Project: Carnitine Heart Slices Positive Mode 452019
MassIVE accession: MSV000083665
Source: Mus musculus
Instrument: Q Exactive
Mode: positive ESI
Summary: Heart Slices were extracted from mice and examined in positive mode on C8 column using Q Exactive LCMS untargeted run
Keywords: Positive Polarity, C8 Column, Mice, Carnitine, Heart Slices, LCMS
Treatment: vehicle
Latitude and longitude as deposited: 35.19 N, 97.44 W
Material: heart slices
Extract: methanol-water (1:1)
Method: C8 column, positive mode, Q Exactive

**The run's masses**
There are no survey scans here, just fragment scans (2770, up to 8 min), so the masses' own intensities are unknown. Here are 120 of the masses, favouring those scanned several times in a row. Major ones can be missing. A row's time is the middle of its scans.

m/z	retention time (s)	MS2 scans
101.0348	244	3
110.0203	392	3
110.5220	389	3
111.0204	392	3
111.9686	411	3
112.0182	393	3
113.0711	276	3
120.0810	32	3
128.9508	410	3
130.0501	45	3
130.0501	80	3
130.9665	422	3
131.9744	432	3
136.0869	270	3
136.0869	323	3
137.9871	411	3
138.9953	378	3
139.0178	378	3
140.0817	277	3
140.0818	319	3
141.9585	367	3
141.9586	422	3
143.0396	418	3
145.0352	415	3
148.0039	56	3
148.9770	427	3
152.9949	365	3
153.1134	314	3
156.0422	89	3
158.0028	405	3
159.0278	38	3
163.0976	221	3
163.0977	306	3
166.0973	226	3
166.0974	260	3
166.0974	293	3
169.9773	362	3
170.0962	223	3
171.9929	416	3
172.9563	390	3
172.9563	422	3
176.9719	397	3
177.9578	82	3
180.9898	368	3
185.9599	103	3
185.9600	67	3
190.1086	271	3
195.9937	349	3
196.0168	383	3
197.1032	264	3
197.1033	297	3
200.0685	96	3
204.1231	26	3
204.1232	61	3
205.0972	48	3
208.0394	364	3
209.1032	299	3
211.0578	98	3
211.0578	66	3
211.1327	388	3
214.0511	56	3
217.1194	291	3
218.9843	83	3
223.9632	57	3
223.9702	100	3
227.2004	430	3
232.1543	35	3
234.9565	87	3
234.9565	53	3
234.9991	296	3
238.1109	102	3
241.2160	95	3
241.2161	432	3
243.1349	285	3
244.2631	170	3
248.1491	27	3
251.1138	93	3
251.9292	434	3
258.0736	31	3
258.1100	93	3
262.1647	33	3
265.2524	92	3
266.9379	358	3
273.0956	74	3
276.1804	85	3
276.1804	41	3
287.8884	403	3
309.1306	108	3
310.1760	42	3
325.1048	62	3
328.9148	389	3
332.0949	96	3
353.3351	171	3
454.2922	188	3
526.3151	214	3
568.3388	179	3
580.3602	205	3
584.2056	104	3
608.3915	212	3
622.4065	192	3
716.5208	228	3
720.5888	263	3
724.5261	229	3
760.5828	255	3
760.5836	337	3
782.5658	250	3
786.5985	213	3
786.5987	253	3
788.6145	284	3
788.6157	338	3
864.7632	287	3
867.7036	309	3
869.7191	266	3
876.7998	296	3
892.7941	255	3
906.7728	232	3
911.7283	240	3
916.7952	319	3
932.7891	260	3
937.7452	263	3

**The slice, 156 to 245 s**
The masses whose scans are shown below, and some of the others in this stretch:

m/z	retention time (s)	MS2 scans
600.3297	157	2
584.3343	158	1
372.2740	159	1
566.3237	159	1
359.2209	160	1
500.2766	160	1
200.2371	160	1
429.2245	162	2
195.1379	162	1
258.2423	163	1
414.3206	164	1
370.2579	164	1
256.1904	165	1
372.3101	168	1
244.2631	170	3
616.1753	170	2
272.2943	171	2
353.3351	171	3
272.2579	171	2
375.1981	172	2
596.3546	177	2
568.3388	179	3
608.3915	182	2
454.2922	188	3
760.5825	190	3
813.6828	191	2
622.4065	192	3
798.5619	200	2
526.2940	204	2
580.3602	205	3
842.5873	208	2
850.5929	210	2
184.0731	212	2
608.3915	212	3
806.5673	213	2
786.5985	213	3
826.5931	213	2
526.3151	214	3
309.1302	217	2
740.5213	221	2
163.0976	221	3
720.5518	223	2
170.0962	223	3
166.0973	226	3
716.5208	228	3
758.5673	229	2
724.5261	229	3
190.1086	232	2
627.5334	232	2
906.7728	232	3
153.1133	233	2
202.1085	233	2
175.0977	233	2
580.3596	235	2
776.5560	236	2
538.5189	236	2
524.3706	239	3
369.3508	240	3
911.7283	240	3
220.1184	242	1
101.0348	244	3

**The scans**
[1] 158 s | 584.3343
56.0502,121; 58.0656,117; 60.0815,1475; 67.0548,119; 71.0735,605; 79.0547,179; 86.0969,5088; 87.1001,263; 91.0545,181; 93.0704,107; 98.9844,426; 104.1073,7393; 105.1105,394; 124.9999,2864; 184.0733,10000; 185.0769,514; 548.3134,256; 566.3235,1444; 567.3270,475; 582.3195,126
Tentatively the lipid LPC 22:6;O (C30H50NO8P, [M+H]+).
Peak formulas, by exact mass: 60.0815 C3H10N+; 86.0969 C5H12N+; 98.9844 H4O4P+; 104.1073 C5H14NO+; 124.9999 C2H6O4P+; 184.0733 C5H15NO4P+; 566.3235 C30H49NO7P+

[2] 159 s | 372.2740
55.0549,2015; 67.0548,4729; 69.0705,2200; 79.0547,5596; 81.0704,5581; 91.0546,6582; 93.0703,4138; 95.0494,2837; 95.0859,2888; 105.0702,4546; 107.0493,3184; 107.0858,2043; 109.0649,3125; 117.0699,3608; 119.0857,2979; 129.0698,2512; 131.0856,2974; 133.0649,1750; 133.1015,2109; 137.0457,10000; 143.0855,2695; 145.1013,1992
Ion formula C20H38NO5+; adduct and structure open.
Candidates for C20H34O5 [M+NH4]+, with the chance of each: alprostadil, CCCCCC(O)C=CC1C(O)CC(=O)C1CCCCCCC(=O)O 0.23; Prostaglandin H1, CCCCCC(O)C=CC1C2CC(OO2)C1CCCCCCC(=O)O 0.05; something else 0.72
Peak formulas, by exact mass: 55.0549 C4H7+; 67.0548 C5H7+; 69.0705 C5H9+; 79.0547 C6H7+; 81.0704 C6H9+; 91.0546 C7H7+; 93.0703 C7H9+; 95.0494 C6H7O+; 95.0859 C7H11+; 105.0702 C8H9+; 107.0493 C7H7O+; 107.0858 C8H11+; 109.0649 C7H9O+; 117.0699 C9H9+; 119.0857 C9H11+; 129.0698 C10H9+; 131.0856 C10H11+; 133.0649 C9H9O+; 133.1015 C10H13+; 137.0457 C4H9O5+; 143.0855 C11H11+; 145.1013 C11H13+

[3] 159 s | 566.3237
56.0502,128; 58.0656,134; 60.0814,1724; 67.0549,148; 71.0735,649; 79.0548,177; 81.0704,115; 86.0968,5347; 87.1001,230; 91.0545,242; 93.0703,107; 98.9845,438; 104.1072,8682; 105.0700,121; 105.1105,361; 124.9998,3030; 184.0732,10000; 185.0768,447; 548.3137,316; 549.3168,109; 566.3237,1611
Appears at about the same time as scan 1, and the two masses fit one molecule, C30H50NO8P, as [M+H]+ there and [M+H-H2O]+ here. Going by this scan only: Ion formula C28H50NNaO7P+; adduct and structure open. Likely class: Glycerophospholipids.
Peak formulas, by exact mass: 60.0814 C3H10N+; 86.0968 C5H12N+; 104.1072 C5H14NO+; 566.3237 C28H50NNaO7P+ (precursor)

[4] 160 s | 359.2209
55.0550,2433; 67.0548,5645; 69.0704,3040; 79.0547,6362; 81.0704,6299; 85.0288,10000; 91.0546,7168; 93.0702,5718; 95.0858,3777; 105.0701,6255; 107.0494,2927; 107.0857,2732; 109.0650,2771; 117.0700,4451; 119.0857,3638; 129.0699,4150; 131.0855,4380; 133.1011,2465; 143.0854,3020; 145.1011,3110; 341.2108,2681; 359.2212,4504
Ion formula C22H31O4+; adduct and structure open.
Peak formulas, by exact mass: 55.0550 C4H7+; 67.0548 C5H7+; 69.0704 C5H9+; 79.0547 C6H7+; 81.0704 C6H9+; 85.0288 C4H5O2+; 91.0546 C7H7+; 93.0702 C7H9+; 95.0858 C7H11+; 105.0701 C8H9+; 107.0494 C7H7O+; 107.0857 C8H11+; 109.0650 C7H9O+; 117.0700 C9H9+; 119.0857 C9H11+; 129.0699 C10H9+; 131.0855 C10H11+; 133.1011 C10H13+; 143.0854 C11H11+; 145.1011 C11H13+; 341.2108 C22H29O3+; 359.2212 C22H31O4+ (precursor)

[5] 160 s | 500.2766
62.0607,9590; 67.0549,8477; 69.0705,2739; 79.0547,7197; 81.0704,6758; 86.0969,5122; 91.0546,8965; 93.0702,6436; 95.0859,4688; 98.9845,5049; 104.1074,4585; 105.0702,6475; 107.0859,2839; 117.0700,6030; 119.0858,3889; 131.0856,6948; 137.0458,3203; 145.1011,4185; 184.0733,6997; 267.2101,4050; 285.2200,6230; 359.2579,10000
Ion formula C25H43NO7P+; adduct and structure open. Likely class: Glycerophospholipids.
Peak formulas, by exact mass: 62.0607 C2H8NO+; 67.0549 C5H7+; 69.0705 C5H9+; 79.0547 C6H7+; 81.0704 C6H9+; 86.0969 C5H12N+; 91.0546 C7H7+; 93.0702 C7H9+; 95.0859 C7H11+; 98.9845 H4O4P+; 104.1074 C5H14NO+; 105.0702 C8H9+; 107.0859 C8H11+; 117.0700 C9H9+; 119.0858 C9H11+; 131.0856 C10H11+; 145.1011 C11H13+; 184.0733 C5H15NO4P+; 267.2101 C13H32O3P+; 359.2579 C23H35O3+

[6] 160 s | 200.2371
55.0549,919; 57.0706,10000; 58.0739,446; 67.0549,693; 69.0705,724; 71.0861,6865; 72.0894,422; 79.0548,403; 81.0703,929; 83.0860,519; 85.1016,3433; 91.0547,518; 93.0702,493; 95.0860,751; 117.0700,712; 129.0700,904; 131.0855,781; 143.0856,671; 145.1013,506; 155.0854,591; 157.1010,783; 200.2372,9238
Ion formula C13H30N+; adduct and structure open.
Peak formulas, by exact mass: 55.0549 C4H7+; 57.0706 C4H9+; 69.0705 C5H9+; 71.0861 C5H11+; 83.0860 C6H11+; 85.1016 C6H13+; 200.2372 C13H30N+ (precursor)

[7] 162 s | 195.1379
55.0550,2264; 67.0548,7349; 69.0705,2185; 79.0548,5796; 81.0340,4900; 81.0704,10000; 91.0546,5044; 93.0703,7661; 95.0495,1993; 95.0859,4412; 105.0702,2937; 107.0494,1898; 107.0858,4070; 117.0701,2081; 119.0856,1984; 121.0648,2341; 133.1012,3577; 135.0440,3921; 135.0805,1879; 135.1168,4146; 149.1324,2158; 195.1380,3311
Ion formula C12H19O2+; adduct and structure open.
Peak formulas, by exact mass: 55.0550 C4H7+; 67.0548 C5H7+; 69.0705 C5H9+; 79.0548 C6H7+; 81.0340 C5H5O+; 81.0704 C6H9+; 91.0546 C7H7+; 93.0703 C7H9+; 95.0495 C6H7O+; 95.0859 C7H11+; 105.0702 C8H9+; 107.0494 C7H7O+; 107.0858 C8H11+; 117.0701 C9H9+; 119.0856 C9H11+; 121.0648 C8H9O+; 133.1012 C10H13+; 135.0805 C9H11O+; 135.1168 C10H15+; 149.1324 C11H17+; 195.1380 C12H19O2+ (precursor)

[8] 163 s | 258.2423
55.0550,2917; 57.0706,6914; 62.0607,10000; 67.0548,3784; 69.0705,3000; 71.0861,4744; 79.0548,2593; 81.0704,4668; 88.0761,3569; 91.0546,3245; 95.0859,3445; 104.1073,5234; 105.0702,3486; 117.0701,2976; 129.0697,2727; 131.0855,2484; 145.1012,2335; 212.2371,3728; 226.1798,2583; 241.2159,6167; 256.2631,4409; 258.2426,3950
Fragments are those of a N-acylethanolamine. Mass fits NAE 13:0, C15H31NO2, as [M+H]+.
Peak formulas, by exact mass: 55.0550 C4H7+; 57.0706 C4H9+; 62.0607 C2H8NO+; 67.0548 C5H7+; 69.0705 C5H9+; 71.0861 C5H11+; 79.0548 C6H7+; 81.0704 C6H9+; 88.0761 C4H10NO+; 91.0546 C7H7+; 95.0859 C7H11+; 105.0702 C8H9+; 212.2371 C14H30N+; 241.2159 C15H29O2+; 258.2426 C15H32NO2+ (precursor)

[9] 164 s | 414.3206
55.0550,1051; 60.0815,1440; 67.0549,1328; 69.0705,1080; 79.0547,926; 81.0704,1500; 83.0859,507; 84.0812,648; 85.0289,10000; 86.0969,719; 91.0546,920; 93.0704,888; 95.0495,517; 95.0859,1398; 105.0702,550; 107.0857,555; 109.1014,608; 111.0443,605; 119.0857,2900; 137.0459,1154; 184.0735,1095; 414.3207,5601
CAR 16:1;O, C23H43NO5, [M+H]+; acylcarnitine by its class-specific fragments. Only the carbons, unsaturation and extra oxygens of the chain are known.
Peak formulas, by exact mass: 55.0550 C4H7+; 60.0815 C3H10N+; 67.0549 C5H7+; 69.0705 C5H9+; 79.0547 C6H7+; 81.0704 C6H9+; 83.0859 C6H11+; 84.0812 C5H10N+; 85.0289 C4H5O2+; 86.0969 C5H12N+; 91.0546 C7H7+; 93.0704 C7H9+; 95.0495 C6H7O+; 95.0859 C7H11+; 105.0702 C8H9+; 107.0857 C8H11+; 109.1014 C8H13+; 111.0443 C6H7O2+; 119.0857 C9H11+; 414.3207 C23H44NO5+ (precursor)

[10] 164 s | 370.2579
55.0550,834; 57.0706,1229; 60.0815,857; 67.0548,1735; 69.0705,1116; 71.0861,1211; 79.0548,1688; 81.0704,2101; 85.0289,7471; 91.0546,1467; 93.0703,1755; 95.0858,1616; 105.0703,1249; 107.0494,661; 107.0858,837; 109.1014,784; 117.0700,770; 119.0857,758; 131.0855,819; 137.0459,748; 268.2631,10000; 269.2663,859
CAR 13:2;O, C20H35NO5, [M+H]+; acylcarnitine by its class-specific fragments. Only the carbons, unsaturation and extra oxygens of the chain are known.
Peak formulas, by exact mass: 55.0550 C4H7+; 57.0706 C4H9+; 60.0815 C3H10N+; 67.0548 C5H7+; 69.0705 C5H9+; 71.0861 C5H11+; 79.0548 C6H7+; 81.0704 C6H9+; 85.0289 C4H5O2+; 91.0546 C7H7+; 93.0703 C7H9+; 95.0858 C7H11+; 105.0703 C8H9+; 107.0494 C7H7O+; 107.0858 C8H11+; 109.1014 C8H13+; 117.0700 C9H9+; 119.0857 C9H11+; 131.0855 C10H11+; 268.2631 C17H34NO+

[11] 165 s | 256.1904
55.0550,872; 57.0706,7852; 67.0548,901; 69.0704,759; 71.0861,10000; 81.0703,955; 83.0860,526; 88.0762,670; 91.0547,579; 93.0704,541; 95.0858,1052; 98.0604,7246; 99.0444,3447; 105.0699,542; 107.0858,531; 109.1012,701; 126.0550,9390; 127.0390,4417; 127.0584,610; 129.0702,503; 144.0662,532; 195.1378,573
Ion formula C14H26NO3+; adduct and structure open.
Peak formulas, by exact mass: 55.0550 C4H7+; 57.0706 C4H9+; 67.0548 C5H7+; 69.0704 C5H9+; 71.0861 C5H11+; 81.0703 C6H9+; 83.0860 C6H11+; 88.0762 C4H10NO+; 91.0547 C7H7+; 93.0704 C7H9+; 95.0858 C7H11+; 98.0604 C5H8NO+; 99.0444 C5H7O2+; 105.0699 C8H9+; 107.0858 C8H11+; 109.1012 C8H13+; 126.0550 C6H8NO2+; 127.0390 C6H7O3+; 129.0702 C10H9+; 144.0662 C6H10NO3+; 195.1378 C12H19O2+

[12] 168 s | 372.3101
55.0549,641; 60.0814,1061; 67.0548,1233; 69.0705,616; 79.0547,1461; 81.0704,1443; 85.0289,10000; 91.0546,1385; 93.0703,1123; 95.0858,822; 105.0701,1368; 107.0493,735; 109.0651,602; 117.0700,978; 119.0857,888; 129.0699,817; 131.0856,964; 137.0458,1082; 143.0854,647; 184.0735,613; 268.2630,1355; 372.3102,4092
Ion formula C21H42NO4+; adduct and structure open. Likely class: Fatty Acyls.
Peak formulas, by exact mass: 55.0549 C4H7+; 60.0814 C3H10N+; 67.0548 C5H7+; 69.0705 C5H9+; 79.0547 C6H7+; 81.0704 C6H9+; 85.0289 C4H5O2+; 91.0546 C7H7+; 93.0703 C7H9+; 95.0858 C7H11+; 105.0701 C8H9+; 107.0493 C7H7O+; 109.0651 C7H9O+; 117.0700 C9H9+; 119.0857 C9H11+; 129.0699 C10H9+; 131.0856 C10H11+; 143.0854 C11H11+; 372.3102 C21H42NO4+ (precursor)

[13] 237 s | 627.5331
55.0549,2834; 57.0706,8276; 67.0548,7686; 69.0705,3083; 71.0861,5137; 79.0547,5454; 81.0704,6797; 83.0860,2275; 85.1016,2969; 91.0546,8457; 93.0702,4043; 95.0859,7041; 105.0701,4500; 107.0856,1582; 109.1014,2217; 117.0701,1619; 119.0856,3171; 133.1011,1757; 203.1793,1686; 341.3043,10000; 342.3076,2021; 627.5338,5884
Tentative composition C41H71O4+.
Peak formulas, by exact mass: 55.0549 C4H7+; 57.0706 C4H9+; 67.0548 C5H7+; 69.0705 C5H9+; 71.0861 C5H11+; 79.0547 C6H7+; 81.0704 C6H9+; 83.0860 C6H11+; 85.1016 C6H13+; 91.0546 C7H7+; 93.0702 C7H9+; 95.0859 C7H11+; 105.0701 C8H9+; 107.0856 C8H11+; 109.1014 C8H13+; 117.0701 C9H9+; 119.0856 C9H11+; 133.1011 C10H13+; 203.1793 C15H23+; 627.5338 C41H71O4+ (precursor)

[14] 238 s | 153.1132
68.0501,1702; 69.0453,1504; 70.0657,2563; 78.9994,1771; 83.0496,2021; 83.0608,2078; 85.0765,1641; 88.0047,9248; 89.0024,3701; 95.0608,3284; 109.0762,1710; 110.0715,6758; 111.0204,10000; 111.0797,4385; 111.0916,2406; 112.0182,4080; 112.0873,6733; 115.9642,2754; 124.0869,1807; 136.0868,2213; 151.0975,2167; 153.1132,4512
Tentative composition C7H13N4+.
Peak formulas, by exact mass: 68.0501 C4H6N+; 69.0453 C3H5N2+; 70.0657 C4H8N+; 83.0608 C4H7N2+; 85.0765 C4H9N2+; 95.0608 C5H7N2+; 109.0762 C6H9N2+; 110.0715 C5H8N3+; 111.0916 C6H11N2+; 112.0873 C5H10N3+; 124.0869 C6H10N3+; 136.0868 C7H10N3+; 153.1132 C7H13N4+ (precursor)

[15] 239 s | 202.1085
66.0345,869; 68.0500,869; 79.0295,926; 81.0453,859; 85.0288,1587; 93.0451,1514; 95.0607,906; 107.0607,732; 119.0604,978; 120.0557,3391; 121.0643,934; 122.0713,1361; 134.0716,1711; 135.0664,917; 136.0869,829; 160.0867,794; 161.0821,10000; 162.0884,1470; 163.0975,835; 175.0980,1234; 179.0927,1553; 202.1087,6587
Ion formula C10H12N5+; adduct and structure open.
Peak formulas, by exact mass: 66.0345 C4H4N+; 68.0500 C4H6N+; 79.0295 C4H3N2+; 81.0453 C4H5N2+; 93.0451 C5H5N2+; 95.0607 C5H7N2+; 107.0607 C6H7N2+; 119.0604 C7H7N2+; 120.0557 C6H6N3+; 122.0713 C6H8N3+; 134.0716 C7H8N3+; 135.0664 C6H7N4+; 136.0869 C7H10N3+; 160.0867 C9H10N3+; 161.0821 C8H9N4+; 163.0975 C8H11N4+; 175.0980 C9H11N4+; 202.1087 C10H12N5+ (precursor)

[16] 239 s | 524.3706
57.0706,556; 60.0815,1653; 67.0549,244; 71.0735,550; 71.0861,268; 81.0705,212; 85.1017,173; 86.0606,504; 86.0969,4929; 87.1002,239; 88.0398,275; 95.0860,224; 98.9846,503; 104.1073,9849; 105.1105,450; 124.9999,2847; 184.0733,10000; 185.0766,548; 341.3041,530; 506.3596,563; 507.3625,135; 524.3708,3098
Level 3: LPC 18:0 | C26H54NO7P | [M+H]+. Branching and the place of the chain on the backbone are not determined.
Peak formulas, by exact mass: 57.0706 C4H9+; 60.0815 C3H10N+; 86.0606 C4H8NO+; 86.0969 C5H12N+; 98.9846 H4O4P+; 104.1073 C5H14NO+; 124.9999 C2H6O4P+; 184.0733 C5H15NO4P+; 506.3596 C26H53NO6P+; 524.3708 C26H55NO7P+ (precursor)

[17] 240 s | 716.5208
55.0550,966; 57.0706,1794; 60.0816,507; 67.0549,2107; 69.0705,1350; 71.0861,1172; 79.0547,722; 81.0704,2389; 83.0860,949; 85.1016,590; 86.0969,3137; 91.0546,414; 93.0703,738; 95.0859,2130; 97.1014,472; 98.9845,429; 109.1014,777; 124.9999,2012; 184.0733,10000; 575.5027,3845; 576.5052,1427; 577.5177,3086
Ion formula C39H75NO8P+; adduct and structure open.
Peak formulas, by exact mass: 55.0550 C4H7+; 57.0706 C4H9+; 60.0816 C3H10N+; 67.0549 C5H7+; 69.0705 C5H9+; 71.0861 C5H11+; 79.0547 C6H7+; 81.0704 C6H9+; 83.0860 C6H11+; 85.1016 C6H13+; 86.0969 C5H12N+; 91.0546 C7H7+; 93.0703 C7H9+; 95.0859 C7H11+; 97.1014 C7H13+; 98.9845 H4O4P+; 109.1014 C8H13+; 124.9999 C2H6O4P+; 184.0733 C5H15NO4P+; 575.5027 C37H67O4+

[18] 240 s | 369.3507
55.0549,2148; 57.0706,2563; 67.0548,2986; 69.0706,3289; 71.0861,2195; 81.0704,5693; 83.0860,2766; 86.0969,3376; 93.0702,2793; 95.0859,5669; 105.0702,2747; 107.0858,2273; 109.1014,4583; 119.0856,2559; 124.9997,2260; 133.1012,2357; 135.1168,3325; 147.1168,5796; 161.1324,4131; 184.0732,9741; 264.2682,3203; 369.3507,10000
Low-mass fragments fit 161.1324 C12H17+, 147.1168 C11H15+, 135.1168 C10H15+, 133.1012 C10H13+, 119.0856 C9H11+, 109.1014 C8H13+, 107.0858 C8H11+, 105.0702 C8H9+, 95.0859 C7H11+, 93.0702 C7H9+, 86.0969 C5H12N+, 83.0860 C6H11+, 81.0704 C6H9+, 71.0861 C5H11+, 69.0706 C5H9+, 67.0548 C5H7+, 57.0706 C4H9+, 55.0549 C4H7+. No formula scored well. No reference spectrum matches.

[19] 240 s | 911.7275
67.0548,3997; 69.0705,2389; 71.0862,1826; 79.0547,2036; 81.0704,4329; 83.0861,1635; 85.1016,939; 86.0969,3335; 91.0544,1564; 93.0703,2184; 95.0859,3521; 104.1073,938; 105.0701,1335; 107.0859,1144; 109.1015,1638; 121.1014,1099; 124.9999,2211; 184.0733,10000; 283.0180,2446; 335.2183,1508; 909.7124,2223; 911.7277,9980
Low-mass fragments fit 121.1014 C9H13+, 109.1015 C8H13+, 107.0859 C8H11+, 105.0701 C8H9+, 104.1073 C5H14NO+, 95.0859 C7H11+, 93.0703 C7H9+, 91.0544 C7H7+, 86.0969 C5H12N+, 85.1016 C6H13+, 83.0861 C6H11+, 81.0704 C6H9+, 79.0547 C6H7+, 71.0862 C5H11+, 69.0705 C5H9+, 67.0548 C5H7+. No formula scored well. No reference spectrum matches.

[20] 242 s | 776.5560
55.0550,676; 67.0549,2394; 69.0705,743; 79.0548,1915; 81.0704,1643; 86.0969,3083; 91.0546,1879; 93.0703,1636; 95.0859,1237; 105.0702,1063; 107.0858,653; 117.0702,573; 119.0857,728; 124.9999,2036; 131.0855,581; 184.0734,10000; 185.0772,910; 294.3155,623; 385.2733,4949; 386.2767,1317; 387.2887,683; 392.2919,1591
Tentative composition C45H79NO7P+.
Peak formulas, by exact mass: 55.0550 C4H7+; 67.0549 C5H7+; 69.0705 C5H9+; 79.0548 C6H7+; 81.0704 C6H9+; 86.0969 C5H12N+; 91.0546 C7H7+; 93.0703 C7H9+; 95.0859 C7H11+; 105.0702 C8H9+; 107.0858 C8H11+; 117.0702 C9H9+; 119.0857 C9H11+; 124.9999 C2H6O4P+; 131.0855 C10H11+; 184.0734 C5H15NO4P+; 294.3155 C20H40N+; 387.2887 C25H39O3+; 392.2919 C20H43NO4P+

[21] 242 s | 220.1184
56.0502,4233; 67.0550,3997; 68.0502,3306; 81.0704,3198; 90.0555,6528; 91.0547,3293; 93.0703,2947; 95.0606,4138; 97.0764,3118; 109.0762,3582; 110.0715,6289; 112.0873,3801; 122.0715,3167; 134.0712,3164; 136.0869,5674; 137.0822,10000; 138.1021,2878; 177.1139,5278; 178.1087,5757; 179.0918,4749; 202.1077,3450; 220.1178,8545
Mass differences fit H2O to 202.1077, C2H2O to 178.1087, HNCO to 177.1139. Low-mass fragments fit 136.0869 C7H10N3+, 134.0712 C7H8N3+, 122.0715 C6H8N3+, 112.0873 C5H10N3+, 110.0715 C5H8N3+, 109.0762 C6H9N2+, 97.0764 C5H9N2+, 95.0606 C5H7N2+, 90.0555 C3H8NO2+, 81.0704 C6H9+, 68.0502 C4H6N+, 67.0550 C5H7+, 56.0502 C3H6N+. No formula scored well. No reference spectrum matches.

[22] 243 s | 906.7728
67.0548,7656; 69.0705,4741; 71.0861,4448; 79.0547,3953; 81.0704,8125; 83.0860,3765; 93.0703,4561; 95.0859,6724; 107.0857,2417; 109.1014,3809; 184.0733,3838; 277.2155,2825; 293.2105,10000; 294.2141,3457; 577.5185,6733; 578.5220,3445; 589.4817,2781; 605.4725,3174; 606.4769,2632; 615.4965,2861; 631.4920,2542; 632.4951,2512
Low-mass fragments fit 109.1014 C8H13+, 107.0857 C8H11+, 95.0859 C7H11+, 93.0703 C7H9+, 83.0860 C6H11+, 81.0704 C6H9+, 79.0547 C6H7+, 71.0861 C5H11+, 69.0705 C5H9+, 67.0548 C5H7+. No formula scored well. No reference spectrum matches.

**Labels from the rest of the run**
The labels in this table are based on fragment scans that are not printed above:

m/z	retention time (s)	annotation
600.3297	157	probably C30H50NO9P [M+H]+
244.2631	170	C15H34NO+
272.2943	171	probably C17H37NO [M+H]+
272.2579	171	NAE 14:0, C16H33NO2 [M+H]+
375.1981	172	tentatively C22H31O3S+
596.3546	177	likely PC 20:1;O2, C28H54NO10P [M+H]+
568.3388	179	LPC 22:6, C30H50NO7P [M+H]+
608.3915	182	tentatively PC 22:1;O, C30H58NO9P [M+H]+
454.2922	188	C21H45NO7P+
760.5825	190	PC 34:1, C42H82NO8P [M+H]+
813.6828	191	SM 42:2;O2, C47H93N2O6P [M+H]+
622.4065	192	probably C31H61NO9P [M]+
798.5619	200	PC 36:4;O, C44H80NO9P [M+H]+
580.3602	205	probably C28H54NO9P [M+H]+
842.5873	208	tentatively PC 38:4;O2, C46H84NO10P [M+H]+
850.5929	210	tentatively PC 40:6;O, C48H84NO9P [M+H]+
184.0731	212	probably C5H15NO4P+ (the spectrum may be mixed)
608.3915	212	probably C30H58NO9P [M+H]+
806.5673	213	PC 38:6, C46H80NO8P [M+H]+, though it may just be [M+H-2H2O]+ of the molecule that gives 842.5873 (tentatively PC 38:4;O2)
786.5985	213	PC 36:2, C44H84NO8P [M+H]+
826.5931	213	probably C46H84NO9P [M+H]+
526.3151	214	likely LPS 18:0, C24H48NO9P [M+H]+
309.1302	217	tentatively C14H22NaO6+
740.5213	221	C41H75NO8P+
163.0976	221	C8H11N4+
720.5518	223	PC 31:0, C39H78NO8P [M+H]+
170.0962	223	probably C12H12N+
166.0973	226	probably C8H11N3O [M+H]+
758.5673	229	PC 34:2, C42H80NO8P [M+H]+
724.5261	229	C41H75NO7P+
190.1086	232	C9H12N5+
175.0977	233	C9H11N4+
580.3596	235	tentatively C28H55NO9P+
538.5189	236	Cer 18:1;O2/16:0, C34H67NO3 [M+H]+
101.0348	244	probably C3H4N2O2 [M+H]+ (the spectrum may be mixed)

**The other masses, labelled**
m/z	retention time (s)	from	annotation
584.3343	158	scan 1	tentatively LPC 22:6;O, C30H50NO8P [M+H]+
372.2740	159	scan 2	C20H38NO5+
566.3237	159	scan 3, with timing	C28H50NNaO7P+, though it may just be [M+H-H2O]+ of the molecule that gives 584.3343 (tentatively LPC 22:6;O)
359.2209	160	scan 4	C22H31O4+
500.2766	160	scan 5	C25H43NO7P+
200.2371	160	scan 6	C13H30N+
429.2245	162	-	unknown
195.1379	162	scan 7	C12H19O2+
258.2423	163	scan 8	NAE 13:0, C15H31NO2 [M+H]+
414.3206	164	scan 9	CAR 16:1;O, C23H43NO5 [M+H]+
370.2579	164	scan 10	CAR 13:2;O, C20H35NO5 [M+H]+
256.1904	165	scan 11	C14H26NO3+
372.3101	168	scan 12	C21H42NO4+
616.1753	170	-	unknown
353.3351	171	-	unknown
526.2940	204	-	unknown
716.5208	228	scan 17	C39H75NO8P+
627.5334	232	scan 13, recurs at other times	tentatively C41H71O4+ (perhaps background, or a peak's tail)
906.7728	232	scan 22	unknown
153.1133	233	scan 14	tentatively C7H13N4+
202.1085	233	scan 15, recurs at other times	C10H12N5+ (perhaps background, or a peak's tail)
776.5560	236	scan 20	tentatively C45H79NO7P+
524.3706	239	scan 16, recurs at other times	LPC 18:0, C26H54NO7P [M+H]+ (perhaps background, or a peak's tail)
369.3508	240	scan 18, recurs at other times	unknown (perhaps background, or a peak's tail)
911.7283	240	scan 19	unknown
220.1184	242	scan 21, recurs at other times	unknown (perhaps background, or a peak's tail)